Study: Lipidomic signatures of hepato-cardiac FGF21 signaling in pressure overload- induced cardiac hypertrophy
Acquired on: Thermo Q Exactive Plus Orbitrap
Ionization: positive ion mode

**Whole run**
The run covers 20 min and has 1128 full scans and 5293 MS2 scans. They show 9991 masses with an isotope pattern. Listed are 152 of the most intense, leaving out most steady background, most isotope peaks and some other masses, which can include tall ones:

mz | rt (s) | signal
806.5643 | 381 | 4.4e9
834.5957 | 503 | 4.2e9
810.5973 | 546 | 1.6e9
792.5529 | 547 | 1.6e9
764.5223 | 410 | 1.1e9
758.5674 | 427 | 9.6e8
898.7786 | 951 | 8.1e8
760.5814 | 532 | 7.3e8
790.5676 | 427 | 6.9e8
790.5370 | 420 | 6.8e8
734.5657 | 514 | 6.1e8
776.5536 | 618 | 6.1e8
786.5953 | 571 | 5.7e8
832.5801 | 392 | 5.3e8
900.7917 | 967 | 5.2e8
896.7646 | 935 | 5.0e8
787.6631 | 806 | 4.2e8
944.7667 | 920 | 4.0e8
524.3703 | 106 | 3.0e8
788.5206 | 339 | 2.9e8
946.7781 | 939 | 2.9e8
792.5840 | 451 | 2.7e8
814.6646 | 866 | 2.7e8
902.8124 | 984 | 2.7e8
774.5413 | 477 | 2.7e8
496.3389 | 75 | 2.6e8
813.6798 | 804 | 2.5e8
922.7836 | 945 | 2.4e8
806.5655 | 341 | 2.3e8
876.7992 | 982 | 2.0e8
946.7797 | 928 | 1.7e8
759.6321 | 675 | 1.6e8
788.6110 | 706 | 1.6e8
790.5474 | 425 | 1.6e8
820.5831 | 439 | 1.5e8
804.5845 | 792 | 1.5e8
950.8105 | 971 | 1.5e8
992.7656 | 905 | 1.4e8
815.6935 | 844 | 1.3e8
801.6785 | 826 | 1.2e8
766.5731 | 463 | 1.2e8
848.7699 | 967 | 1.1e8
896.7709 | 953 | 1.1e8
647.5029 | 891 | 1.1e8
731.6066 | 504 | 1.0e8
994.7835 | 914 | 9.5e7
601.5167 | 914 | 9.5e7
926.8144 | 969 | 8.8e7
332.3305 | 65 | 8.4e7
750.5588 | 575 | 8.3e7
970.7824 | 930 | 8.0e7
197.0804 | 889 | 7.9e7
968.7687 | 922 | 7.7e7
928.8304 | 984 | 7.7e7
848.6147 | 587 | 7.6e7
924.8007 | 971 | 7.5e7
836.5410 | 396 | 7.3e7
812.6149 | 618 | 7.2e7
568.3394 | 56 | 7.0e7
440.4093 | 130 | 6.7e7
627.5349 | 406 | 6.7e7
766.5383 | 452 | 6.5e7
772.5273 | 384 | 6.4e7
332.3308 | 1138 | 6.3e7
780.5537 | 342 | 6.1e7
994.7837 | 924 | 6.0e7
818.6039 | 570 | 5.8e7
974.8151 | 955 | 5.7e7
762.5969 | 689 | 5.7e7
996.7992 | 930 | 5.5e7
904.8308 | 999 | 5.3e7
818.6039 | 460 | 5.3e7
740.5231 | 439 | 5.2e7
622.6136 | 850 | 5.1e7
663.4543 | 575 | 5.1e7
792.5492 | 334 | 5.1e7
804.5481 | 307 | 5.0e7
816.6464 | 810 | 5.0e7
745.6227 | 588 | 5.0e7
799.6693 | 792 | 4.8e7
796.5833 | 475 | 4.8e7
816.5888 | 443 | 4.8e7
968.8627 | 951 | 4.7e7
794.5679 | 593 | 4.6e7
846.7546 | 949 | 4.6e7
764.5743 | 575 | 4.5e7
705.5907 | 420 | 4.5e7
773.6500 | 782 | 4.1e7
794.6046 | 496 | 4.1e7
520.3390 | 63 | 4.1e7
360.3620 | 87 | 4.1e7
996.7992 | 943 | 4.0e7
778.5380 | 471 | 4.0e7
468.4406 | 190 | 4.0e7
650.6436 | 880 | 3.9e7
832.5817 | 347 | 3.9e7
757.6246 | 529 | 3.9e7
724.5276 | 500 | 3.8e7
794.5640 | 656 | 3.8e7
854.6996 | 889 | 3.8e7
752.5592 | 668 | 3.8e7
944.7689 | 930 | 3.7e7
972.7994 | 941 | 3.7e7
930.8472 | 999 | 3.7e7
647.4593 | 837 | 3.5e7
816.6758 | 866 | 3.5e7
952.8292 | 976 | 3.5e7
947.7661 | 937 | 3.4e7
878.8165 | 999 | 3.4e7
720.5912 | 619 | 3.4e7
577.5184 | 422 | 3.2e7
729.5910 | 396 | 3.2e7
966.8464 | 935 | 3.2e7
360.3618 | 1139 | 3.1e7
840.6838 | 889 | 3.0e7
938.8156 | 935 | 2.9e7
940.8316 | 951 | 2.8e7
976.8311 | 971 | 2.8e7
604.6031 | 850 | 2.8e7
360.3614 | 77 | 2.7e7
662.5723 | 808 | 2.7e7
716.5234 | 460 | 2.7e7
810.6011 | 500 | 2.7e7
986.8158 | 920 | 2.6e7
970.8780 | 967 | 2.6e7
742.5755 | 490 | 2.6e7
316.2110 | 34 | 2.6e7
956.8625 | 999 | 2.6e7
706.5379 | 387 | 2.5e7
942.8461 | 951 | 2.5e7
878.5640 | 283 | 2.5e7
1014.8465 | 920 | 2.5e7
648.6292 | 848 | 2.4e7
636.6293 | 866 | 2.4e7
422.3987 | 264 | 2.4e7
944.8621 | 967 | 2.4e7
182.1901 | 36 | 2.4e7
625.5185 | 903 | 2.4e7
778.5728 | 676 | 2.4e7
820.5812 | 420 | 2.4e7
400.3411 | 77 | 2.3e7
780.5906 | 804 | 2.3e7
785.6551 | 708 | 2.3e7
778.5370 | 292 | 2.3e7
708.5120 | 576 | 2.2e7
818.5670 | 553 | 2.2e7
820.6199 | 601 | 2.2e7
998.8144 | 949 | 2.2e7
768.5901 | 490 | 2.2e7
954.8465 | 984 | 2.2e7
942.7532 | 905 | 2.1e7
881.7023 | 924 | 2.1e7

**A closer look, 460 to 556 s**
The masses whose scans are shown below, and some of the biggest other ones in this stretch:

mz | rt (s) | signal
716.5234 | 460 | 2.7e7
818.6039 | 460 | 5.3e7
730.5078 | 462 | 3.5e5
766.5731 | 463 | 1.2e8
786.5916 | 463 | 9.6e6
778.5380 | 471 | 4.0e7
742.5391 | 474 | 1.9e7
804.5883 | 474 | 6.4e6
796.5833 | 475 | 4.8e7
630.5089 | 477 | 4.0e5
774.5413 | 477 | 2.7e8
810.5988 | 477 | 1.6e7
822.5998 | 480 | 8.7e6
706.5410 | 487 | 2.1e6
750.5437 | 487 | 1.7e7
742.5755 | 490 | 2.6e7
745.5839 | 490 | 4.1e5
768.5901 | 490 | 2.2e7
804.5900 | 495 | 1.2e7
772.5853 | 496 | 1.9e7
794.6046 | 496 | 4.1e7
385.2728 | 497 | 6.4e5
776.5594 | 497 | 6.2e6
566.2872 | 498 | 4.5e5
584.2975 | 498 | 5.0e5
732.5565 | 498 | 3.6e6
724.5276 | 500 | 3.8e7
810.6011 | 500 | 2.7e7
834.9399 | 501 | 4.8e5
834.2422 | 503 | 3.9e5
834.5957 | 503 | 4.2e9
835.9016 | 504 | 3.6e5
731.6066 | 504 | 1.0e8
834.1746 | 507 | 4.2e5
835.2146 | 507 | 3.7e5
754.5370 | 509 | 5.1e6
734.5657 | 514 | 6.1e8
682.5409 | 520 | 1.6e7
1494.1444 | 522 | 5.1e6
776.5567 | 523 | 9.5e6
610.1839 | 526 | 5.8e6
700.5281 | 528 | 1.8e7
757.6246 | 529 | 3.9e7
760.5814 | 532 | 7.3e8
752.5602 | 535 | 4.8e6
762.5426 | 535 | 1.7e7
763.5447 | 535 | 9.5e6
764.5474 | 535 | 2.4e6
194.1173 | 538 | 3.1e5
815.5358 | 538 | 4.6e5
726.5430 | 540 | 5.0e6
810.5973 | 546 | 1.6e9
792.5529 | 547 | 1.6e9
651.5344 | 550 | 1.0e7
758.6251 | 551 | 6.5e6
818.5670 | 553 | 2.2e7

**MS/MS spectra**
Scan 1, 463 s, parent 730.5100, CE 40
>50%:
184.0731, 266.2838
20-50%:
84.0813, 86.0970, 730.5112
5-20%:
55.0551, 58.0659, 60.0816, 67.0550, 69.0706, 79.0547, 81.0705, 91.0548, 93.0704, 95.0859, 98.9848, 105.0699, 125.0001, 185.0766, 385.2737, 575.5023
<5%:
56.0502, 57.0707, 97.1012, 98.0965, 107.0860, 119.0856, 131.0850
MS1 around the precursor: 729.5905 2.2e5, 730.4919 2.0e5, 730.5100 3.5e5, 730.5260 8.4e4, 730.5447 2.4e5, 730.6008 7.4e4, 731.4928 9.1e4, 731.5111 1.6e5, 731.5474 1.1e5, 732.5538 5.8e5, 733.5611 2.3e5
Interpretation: Small ions: 105.0699 C8H9+, 95.0859 C7H11+, 93.0704 C7H9+, 91.0548 C7H7+, 86.0970 C5H12N+, 84.0813 C5H10N+, 81.0705 C6H9+, 79.0547 C6H7+, 69.0706 C5H9+, 67.0550 C5H7+, 60.0816 C3H10N+, 58.0659 C3H8N+, 55.0551 C4H7+. Often a marker: 84.0813 (lysine or pipecolate immonium); isomers are possible. No confident formula. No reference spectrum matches. The spectrum may be mixed.

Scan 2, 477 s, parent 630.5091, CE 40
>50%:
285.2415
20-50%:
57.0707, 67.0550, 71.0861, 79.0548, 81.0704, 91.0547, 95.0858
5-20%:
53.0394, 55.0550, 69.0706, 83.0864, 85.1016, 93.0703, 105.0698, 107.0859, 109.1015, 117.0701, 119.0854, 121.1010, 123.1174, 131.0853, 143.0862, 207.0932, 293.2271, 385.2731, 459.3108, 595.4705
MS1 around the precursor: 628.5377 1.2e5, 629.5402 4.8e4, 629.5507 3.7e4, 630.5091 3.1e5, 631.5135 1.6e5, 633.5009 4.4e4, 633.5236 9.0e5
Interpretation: The fragments point to diacylglycerol: DG 14:0_22:6, C39H64O5, [M+NH4]+. Double-bond positions are not determined.
Peak formulas, by exact mass:
  m/z 595.4705 C39H63O4+ loss of H2O + NH3
  m/z 459.3108 C28H43O5+
  m/z 385.2731 C25H37O3+
  m/z 293.2271 C22H29+
  m/z 285.2415 C17H33O3+
  m/z 143.0862 C11H11+
  m/z 131.0853 C10H11+
  m/z 123.1174 C9H15+
  m/z 121.1010 C9H13+
  m/z 119.0854 C9H11+
  m/z 117.0701 C9H9+
  m/z 109.1015 C8H13+
  m/z 107.0859 C8H11+
  m/z 105.0698 C8H9+
  m/z 95.0858 C7H11+
  m/z 93.0703 C7H9+
  m/z 91.0547 C7H7+
  m/z 85.1016 C6H13+
  m/z 83.0864 C6H11+
  m/z 81.0704 C6H9+
  m/z 79.0548 C6H7+
  m/z 71.0861 C5H11+
  m/z 69.0706 C5H9+
  m/z 67.0550 C5H7+
  m/z 57.0707 C4H9+
  m/z 55.0550 C4H7+
  m/z 53.0394 C4H5+

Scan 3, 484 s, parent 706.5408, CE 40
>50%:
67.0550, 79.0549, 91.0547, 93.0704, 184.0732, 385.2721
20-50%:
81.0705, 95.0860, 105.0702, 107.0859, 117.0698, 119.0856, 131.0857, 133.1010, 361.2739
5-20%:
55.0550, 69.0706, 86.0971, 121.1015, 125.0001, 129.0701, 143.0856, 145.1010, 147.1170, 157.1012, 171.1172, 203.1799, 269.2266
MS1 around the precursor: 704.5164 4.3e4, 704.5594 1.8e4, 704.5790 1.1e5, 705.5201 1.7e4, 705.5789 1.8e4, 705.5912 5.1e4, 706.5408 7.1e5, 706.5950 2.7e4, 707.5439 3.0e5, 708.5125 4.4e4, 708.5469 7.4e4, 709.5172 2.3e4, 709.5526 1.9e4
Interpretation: Level 3: PC 30:0 | C38H76NO8P | [M+H]+.
Peak formulas, by exact mass:
  m/z 385.2721 C18H42O6P+
  m/z 361.2739 C23H37O3+
  m/z 269.2266 C20H29+
  m/z 203.1799 C15H23+
  m/z 184.0732 C5H15NO4P+
  m/z 171.1172 C13H15+
  m/z 157.1012 C12H13+
  m/z 147.1170 C11H15+
  m/z 145.1010 C11H13+
  m/z 143.0856 C11H11+
  m/z 133.1010 C10H13+
  m/z 131.0857 C10H11+
  m/z 129.0701 C10H9+
  m/z 125.0001 C2H6O4P+
  m/z 121.1015 C9H13+
  m/z 119.0856 C9H11+
  m/z 117.0698 C9H9+
  m/z 107.0859 C8H11+
  m/z 105.0702 C8H9+
  m/z 95.0860 C7H11+
  m/z 93.0704 C7H9+
  m/z 91.0547 C7H7+
  m/z 86.0971 C5H12N+
  m/z 81.0705 C6H9+
  m/z 79.0549 C6H7+
  m/z 69.0706 C5H9+
  m/z 67.0550 C5H7+
  m/z 55.0550 C4H7+

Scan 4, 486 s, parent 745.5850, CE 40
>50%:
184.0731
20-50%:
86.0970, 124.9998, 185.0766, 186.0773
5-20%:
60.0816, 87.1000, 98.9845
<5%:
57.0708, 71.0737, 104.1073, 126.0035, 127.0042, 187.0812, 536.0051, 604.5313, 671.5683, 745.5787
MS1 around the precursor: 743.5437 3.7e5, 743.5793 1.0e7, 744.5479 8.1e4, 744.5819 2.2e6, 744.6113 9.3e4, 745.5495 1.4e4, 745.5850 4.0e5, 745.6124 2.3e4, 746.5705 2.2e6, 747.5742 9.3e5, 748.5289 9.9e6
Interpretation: Tentative composition C41H82N2O7P+. This spectrum alone may not be enough to confirm it.
Peak formulas, by exact mass:
  m/z 184.0731 C5H15NO4P+
  m/z 124.9998 C2H6O4P+
  m/z 98.9845 H4O4P+
  m/z 86.0970 C5H12N+
  m/z 60.0816 C3H10N+

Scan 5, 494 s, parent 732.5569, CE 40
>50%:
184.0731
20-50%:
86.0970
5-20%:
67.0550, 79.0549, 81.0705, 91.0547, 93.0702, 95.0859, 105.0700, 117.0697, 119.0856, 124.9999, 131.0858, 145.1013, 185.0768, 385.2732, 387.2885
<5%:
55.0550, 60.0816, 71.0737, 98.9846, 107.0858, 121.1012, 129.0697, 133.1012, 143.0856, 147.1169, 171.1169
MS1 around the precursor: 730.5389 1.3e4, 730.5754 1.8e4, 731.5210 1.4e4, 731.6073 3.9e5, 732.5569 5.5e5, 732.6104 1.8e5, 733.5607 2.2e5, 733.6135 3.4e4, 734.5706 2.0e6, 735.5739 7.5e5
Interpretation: PC 32:1, C40H78NO8P, [M+H]+; phosphatidylcholine by its class-specific fragments.
Peak formulas, by exact mass:
  m/z 387.2885 C25H39O3+
  m/z 184.0731 C5H15NO4P+
  m/z 147.1169 C11H15+
  m/z 145.1013 C11H13+
  m/z 133.1012 C10H13+
  m/z 131.0858 C10H11+
  m/z 124.9999 C2H6O4P+
  m/z 121.1012 C9H13+
  m/z 119.0856 C9H11+
  m/z 117.0697 C9H9+
  m/z 107.0858 C8H11+
  m/z 105.0700 C8H9+
  m/z 95.0859 C7H11+
  m/z 93.0702 C7H9+
  m/z 91.0547 C7H7+
  m/z 86.0970 C5H12N+
  m/z 81.0705 C6H9+
  m/z 79.0549 C6H7+
  m/z 67.0550 C5H7+
  m/z 60.0816 C3H10N+

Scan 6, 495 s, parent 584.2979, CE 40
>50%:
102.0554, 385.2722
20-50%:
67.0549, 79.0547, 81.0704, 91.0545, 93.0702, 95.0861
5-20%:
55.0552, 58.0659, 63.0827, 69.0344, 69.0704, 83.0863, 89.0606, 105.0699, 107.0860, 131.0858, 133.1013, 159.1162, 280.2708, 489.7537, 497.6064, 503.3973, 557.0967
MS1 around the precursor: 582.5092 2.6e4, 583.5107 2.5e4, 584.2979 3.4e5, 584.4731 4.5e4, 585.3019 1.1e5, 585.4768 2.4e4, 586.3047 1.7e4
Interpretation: Small ions: 133.1013 C10H13+, 131.0858 C10H11+, 107.0860 C8H11+, 105.0699 C8H9+, 102.0554 C4H8NO2+, 95.0861 C7H11+, 93.0702 C7H9+, 91.0545 C7H7+, 89.0606 C4H9O2+, 83.0863 C6H11+, 81.0704 C6H9+, 79.0547 C6H7+, 69.0704 C5H9+, 69.0344 C4H5O+, 67.0549 C5H7+, 58.0659 C3H8N+, 55.0552 C4H7+. Often a marker: 91.0545 (benzyl or tropylium); isomers are possible. Tentative formulas, best first: C29H47NO9P+ 0.40. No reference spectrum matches.

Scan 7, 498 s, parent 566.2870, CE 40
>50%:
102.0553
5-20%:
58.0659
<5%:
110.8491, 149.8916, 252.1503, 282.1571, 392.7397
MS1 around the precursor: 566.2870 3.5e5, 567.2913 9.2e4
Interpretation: Small ions: 102.0553 C4H8NO2+, 58.0659 C3H8N+. Tentative formulas, best first: C29H45NO8P+ 0.30. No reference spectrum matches.

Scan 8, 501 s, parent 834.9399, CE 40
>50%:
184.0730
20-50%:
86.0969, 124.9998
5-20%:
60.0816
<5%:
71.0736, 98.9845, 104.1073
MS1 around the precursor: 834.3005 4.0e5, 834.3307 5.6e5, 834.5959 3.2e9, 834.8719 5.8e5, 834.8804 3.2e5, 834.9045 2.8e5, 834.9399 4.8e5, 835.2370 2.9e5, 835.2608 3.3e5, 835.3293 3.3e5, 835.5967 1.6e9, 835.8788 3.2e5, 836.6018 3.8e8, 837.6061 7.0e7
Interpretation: Small ions: 86.0969 C5H12N+, 60.0816 C3H10N+. No confident formula. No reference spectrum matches. The spectrum may be mixed.

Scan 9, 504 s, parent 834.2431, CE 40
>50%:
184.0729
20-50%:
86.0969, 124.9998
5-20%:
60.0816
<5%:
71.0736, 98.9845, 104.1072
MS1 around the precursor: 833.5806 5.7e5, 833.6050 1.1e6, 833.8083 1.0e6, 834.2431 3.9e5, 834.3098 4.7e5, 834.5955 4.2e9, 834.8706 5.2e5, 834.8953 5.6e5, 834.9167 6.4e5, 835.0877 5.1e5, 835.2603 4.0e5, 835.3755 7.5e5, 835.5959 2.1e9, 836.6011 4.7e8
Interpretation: Small ions: 86.0969 C5H12N+, 60.0816 C3H10N+. No confident formula. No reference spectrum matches. The spectrum may be mixed.

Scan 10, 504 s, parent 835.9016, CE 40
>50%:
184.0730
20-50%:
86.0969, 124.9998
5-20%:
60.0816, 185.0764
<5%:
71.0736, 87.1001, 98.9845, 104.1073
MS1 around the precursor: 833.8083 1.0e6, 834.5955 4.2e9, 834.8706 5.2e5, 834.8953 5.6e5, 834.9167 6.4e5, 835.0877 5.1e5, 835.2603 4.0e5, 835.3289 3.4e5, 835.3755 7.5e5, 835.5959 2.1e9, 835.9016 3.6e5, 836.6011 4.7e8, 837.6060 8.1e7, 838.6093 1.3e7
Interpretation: Small ions: 86.0969 C5H12N+, 60.0816 C3H10N+. No confident formula. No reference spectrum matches. The spectrum may be mixed.

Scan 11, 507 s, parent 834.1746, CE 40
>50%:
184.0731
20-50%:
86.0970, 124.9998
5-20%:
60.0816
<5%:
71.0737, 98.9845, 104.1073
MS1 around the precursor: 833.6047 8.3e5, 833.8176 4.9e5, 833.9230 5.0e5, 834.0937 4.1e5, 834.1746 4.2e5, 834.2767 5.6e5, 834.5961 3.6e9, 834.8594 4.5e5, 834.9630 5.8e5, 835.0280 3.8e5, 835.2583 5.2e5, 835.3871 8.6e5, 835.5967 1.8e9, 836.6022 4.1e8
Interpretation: Small ions: 86.0970 C5H12N+, 60.0816 C3H10N+. No confident formula. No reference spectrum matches. The spectrum may be mixed.

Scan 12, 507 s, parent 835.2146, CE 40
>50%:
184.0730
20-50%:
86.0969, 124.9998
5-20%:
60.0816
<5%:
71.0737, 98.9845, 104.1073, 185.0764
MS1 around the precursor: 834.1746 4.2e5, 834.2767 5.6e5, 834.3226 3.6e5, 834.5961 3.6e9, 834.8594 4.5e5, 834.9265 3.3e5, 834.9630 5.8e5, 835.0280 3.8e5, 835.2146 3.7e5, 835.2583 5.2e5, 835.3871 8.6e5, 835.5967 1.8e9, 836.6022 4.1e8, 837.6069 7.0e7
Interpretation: Small ions: 86.0969 C5H12N+, 60.0816 C3H10N+. No confident formula. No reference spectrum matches. The spectrum may be mixed.

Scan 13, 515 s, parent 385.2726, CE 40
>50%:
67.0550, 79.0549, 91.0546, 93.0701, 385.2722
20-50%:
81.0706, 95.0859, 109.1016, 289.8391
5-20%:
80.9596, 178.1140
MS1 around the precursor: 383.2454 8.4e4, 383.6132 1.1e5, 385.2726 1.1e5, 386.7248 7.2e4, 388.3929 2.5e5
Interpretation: Tentative composition C25H37O3+. This spectrum alone may not be enough to confirm it.
Peak formulas, by exact mass:
  m/z 385.2722 C25H37O3+ (precursor)
  m/z 109.1016 C8H13+
  m/z 95.0859 C7H11+
  m/z 93.0701 C7H9+
  m/z 91.0546 C7H7+
  m/z 81.0706 C6H9+
  m/z 79.0549 C6H7+
  m/z 67.0550 C5H7+

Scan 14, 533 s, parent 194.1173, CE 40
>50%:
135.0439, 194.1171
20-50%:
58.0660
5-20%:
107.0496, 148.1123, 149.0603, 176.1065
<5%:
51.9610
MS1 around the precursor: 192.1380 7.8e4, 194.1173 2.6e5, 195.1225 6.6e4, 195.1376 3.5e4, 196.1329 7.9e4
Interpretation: [M]+ of C11H16NO2; best candidate, uncertain: (4-carboxyphenyl)methyl-trimethylazanium, C[N+](C)(C)Cc1ccc(C(=O)O)cc1.
Peak formulas, by exact mass:
  m/z 194.1171 C11H16NO2+ (precursor)
  m/z 176.1065 C11H14NO+ loss of H2O
  m/z 149.0603 C9H9O2+ loss of C2H7N
  m/z 148.1123 C10H14N+ loss of CH2O2
  m/z 135.0439 C8H7O2+ loss of C3H9N
  m/z 107.0496 C7H7O+ loss of C4H9NO
  m/z 58.0660 C3H8N+
Possible structures for C11H16NO2 [M]+ (probability):
  (4-carboxyphenyl)methyl-trimethylazanium, C[N+](C)(C)Cc1ccc(C(=O)O)cc1 0.56
  (3-carboxyphenyl)methyl-trimethylazanium, C[N+](C)(C)Cc1cccc(C(=O)O)c1 0.06
  other 0.38

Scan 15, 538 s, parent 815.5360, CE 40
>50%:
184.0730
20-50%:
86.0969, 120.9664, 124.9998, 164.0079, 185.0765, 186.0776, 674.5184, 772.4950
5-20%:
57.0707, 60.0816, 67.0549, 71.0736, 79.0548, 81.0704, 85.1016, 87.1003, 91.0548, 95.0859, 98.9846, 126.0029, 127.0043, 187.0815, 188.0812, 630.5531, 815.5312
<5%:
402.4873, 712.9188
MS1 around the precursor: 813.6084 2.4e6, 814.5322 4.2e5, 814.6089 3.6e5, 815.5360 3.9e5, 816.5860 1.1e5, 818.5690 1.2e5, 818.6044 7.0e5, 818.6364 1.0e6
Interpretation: Tentative composition C45H78NNaO8P+. What was isolated is the M+1 isotope of that ion.

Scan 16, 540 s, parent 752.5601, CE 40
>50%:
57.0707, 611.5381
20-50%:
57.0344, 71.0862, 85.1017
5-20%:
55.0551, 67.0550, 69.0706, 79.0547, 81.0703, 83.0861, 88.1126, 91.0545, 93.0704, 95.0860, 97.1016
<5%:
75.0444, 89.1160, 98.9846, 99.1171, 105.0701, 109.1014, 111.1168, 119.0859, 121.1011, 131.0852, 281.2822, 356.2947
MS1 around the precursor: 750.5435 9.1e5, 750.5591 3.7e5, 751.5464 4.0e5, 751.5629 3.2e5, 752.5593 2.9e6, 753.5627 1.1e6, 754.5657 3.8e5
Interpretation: Likely the lipid PE O-38:5 (C43H78NO7P, [M+H]+).
Peak formulas, by exact mass:
  m/z 611.5381 C41H71O3+
  m/z 356.2947 C24H38NO+
  m/z 105.0701 C8H9+
  m/z 97.1016 C7H13+
  m/z 95.0860 C7H11+
  m/z 93.0704 C7H9+
  m/z 91.0545 C7H7+
  m/z 88.1126 C5H14N+
  m/z 85.1017 C6H13+
  m/z 83.0861 C6H11+
  m/z 81.0703 C6H9+
  m/z 79.0547 C6H7+
  m/z 71.0862 C5H11+
  m/z 69.0706 C5H9+
  m/z 67.0550 C5H7+
  m/z 57.0707 C4H9+
  m/z 57.0344 C3H5O+
  m/z 55.0551 C4H7+

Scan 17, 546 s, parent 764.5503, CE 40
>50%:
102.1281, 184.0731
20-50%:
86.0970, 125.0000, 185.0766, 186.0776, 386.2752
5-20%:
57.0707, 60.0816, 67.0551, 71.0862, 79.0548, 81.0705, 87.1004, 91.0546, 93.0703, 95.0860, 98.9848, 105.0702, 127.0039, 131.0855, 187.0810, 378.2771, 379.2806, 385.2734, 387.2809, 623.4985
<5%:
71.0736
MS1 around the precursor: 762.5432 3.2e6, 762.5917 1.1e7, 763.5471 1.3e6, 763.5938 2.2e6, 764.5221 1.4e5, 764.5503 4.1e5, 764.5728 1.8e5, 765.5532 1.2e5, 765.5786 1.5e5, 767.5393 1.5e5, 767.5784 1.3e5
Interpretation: Small ions: 131.0855 C10H11+, 127.0039 C5H3O4+, 105.0702 C8H9+, 102.1281 C6H16N+, 95.0860 C7H11+, 93.0703 C7H9+, 91.0546 C7H7+, 86.0970 C5H12N+, 81.0705 C6H9+, 79.0548 C6H7+, 71.0862 C5H11+, 67.0551 C5H7+, 60.0816 C3H10N+, 57.0707 C4H9+. No confident formula. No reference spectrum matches.

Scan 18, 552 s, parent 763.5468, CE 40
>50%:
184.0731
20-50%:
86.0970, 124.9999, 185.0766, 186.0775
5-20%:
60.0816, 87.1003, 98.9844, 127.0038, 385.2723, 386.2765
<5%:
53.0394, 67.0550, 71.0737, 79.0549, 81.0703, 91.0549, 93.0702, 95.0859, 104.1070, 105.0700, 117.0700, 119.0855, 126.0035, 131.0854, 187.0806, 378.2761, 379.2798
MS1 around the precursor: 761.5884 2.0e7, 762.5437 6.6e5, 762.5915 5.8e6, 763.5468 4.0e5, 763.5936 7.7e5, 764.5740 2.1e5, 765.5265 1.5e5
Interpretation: Small ions: 127.0038 C5H3O4+, 86.0970 C5H12N+, 60.0816 C3H10N+. No confident formula. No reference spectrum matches. The spectrum may be mixed.

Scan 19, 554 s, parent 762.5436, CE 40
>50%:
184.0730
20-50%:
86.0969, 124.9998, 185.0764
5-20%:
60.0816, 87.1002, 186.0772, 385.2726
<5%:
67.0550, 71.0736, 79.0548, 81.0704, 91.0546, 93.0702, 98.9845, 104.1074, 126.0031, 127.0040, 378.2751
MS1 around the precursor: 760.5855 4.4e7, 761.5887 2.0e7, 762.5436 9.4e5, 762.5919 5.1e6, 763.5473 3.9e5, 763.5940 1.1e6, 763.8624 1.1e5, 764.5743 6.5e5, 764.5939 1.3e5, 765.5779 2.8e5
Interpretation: Tentatively the lipid PC O-36:7 (C44H76NO7P, [M+H]+). The spectrum may be mixed.
Peak formulas, by exact mass:
  m/z 184.0730 C5H15NO4P+
  m/z 124.9998 C2H6O4P+
  m/z 98.9845 H4O4P+
  m/z 86.0969 C5H12N+
  m/z 60.0816 C3H10N+

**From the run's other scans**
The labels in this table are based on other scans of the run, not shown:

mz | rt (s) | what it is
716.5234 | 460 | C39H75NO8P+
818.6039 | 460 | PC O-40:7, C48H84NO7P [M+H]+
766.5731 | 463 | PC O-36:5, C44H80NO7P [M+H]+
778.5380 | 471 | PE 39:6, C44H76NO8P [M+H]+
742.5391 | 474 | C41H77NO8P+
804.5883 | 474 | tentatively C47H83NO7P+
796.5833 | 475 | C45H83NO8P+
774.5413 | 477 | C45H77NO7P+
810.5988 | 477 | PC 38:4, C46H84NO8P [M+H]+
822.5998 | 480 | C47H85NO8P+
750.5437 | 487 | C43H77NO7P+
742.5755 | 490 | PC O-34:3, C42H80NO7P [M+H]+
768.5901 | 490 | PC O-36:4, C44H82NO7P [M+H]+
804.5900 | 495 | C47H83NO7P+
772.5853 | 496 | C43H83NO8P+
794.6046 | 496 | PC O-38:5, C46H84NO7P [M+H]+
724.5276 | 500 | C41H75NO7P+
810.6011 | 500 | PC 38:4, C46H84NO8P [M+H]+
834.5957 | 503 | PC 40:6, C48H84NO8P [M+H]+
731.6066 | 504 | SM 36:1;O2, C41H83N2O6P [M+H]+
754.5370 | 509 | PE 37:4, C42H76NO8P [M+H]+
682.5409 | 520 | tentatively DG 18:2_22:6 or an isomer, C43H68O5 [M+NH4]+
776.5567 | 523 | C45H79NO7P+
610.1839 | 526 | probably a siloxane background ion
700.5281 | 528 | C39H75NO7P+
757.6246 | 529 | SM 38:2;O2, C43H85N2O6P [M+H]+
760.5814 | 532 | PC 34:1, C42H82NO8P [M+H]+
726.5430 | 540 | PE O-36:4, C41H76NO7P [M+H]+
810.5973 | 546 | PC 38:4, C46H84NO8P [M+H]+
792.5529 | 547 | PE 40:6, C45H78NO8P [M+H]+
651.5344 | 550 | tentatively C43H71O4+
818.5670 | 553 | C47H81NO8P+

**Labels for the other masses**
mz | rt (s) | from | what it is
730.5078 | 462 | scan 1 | no label
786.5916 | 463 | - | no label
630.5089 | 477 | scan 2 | DG 14:0_22:6, C39H64O5 [M+NH4]+
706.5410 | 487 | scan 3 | PC 30:0, C38H76NO8P [M+H]+
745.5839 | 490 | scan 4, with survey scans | probably an isotope peak of 742.5755, and not the ion that its scan alone suggests
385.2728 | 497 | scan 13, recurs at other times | tentatively C25H37O3+ (perhaps background, or a peak's tail)
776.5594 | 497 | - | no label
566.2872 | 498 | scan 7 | no label
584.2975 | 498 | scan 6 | no label
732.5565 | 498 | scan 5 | PC 32:1, C40H78NO8P [M+H]+
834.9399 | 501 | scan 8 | no label
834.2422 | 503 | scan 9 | no label
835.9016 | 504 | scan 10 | no label
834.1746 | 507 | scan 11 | no label
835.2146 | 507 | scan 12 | no label
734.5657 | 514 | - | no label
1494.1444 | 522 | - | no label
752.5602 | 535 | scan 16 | likely PE O-38:5, C43H78NO7P [M+H]+
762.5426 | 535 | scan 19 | tentatively PC O-36:7, C44H76NO7P [M+H]+ (the spectrum may be mixed)
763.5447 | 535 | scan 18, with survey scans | probably an isotope peak of 762.5426
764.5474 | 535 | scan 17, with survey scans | probably an isotope peak of 762.5426
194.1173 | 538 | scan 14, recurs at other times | tentatively (4-carboxyphenyl)methyl-trimethylazanium, C11H16NO2 [M]+, usually a lab contaminant (perhaps background, or a peak's tail)
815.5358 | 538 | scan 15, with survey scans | probably an isotope peak of 814.5331
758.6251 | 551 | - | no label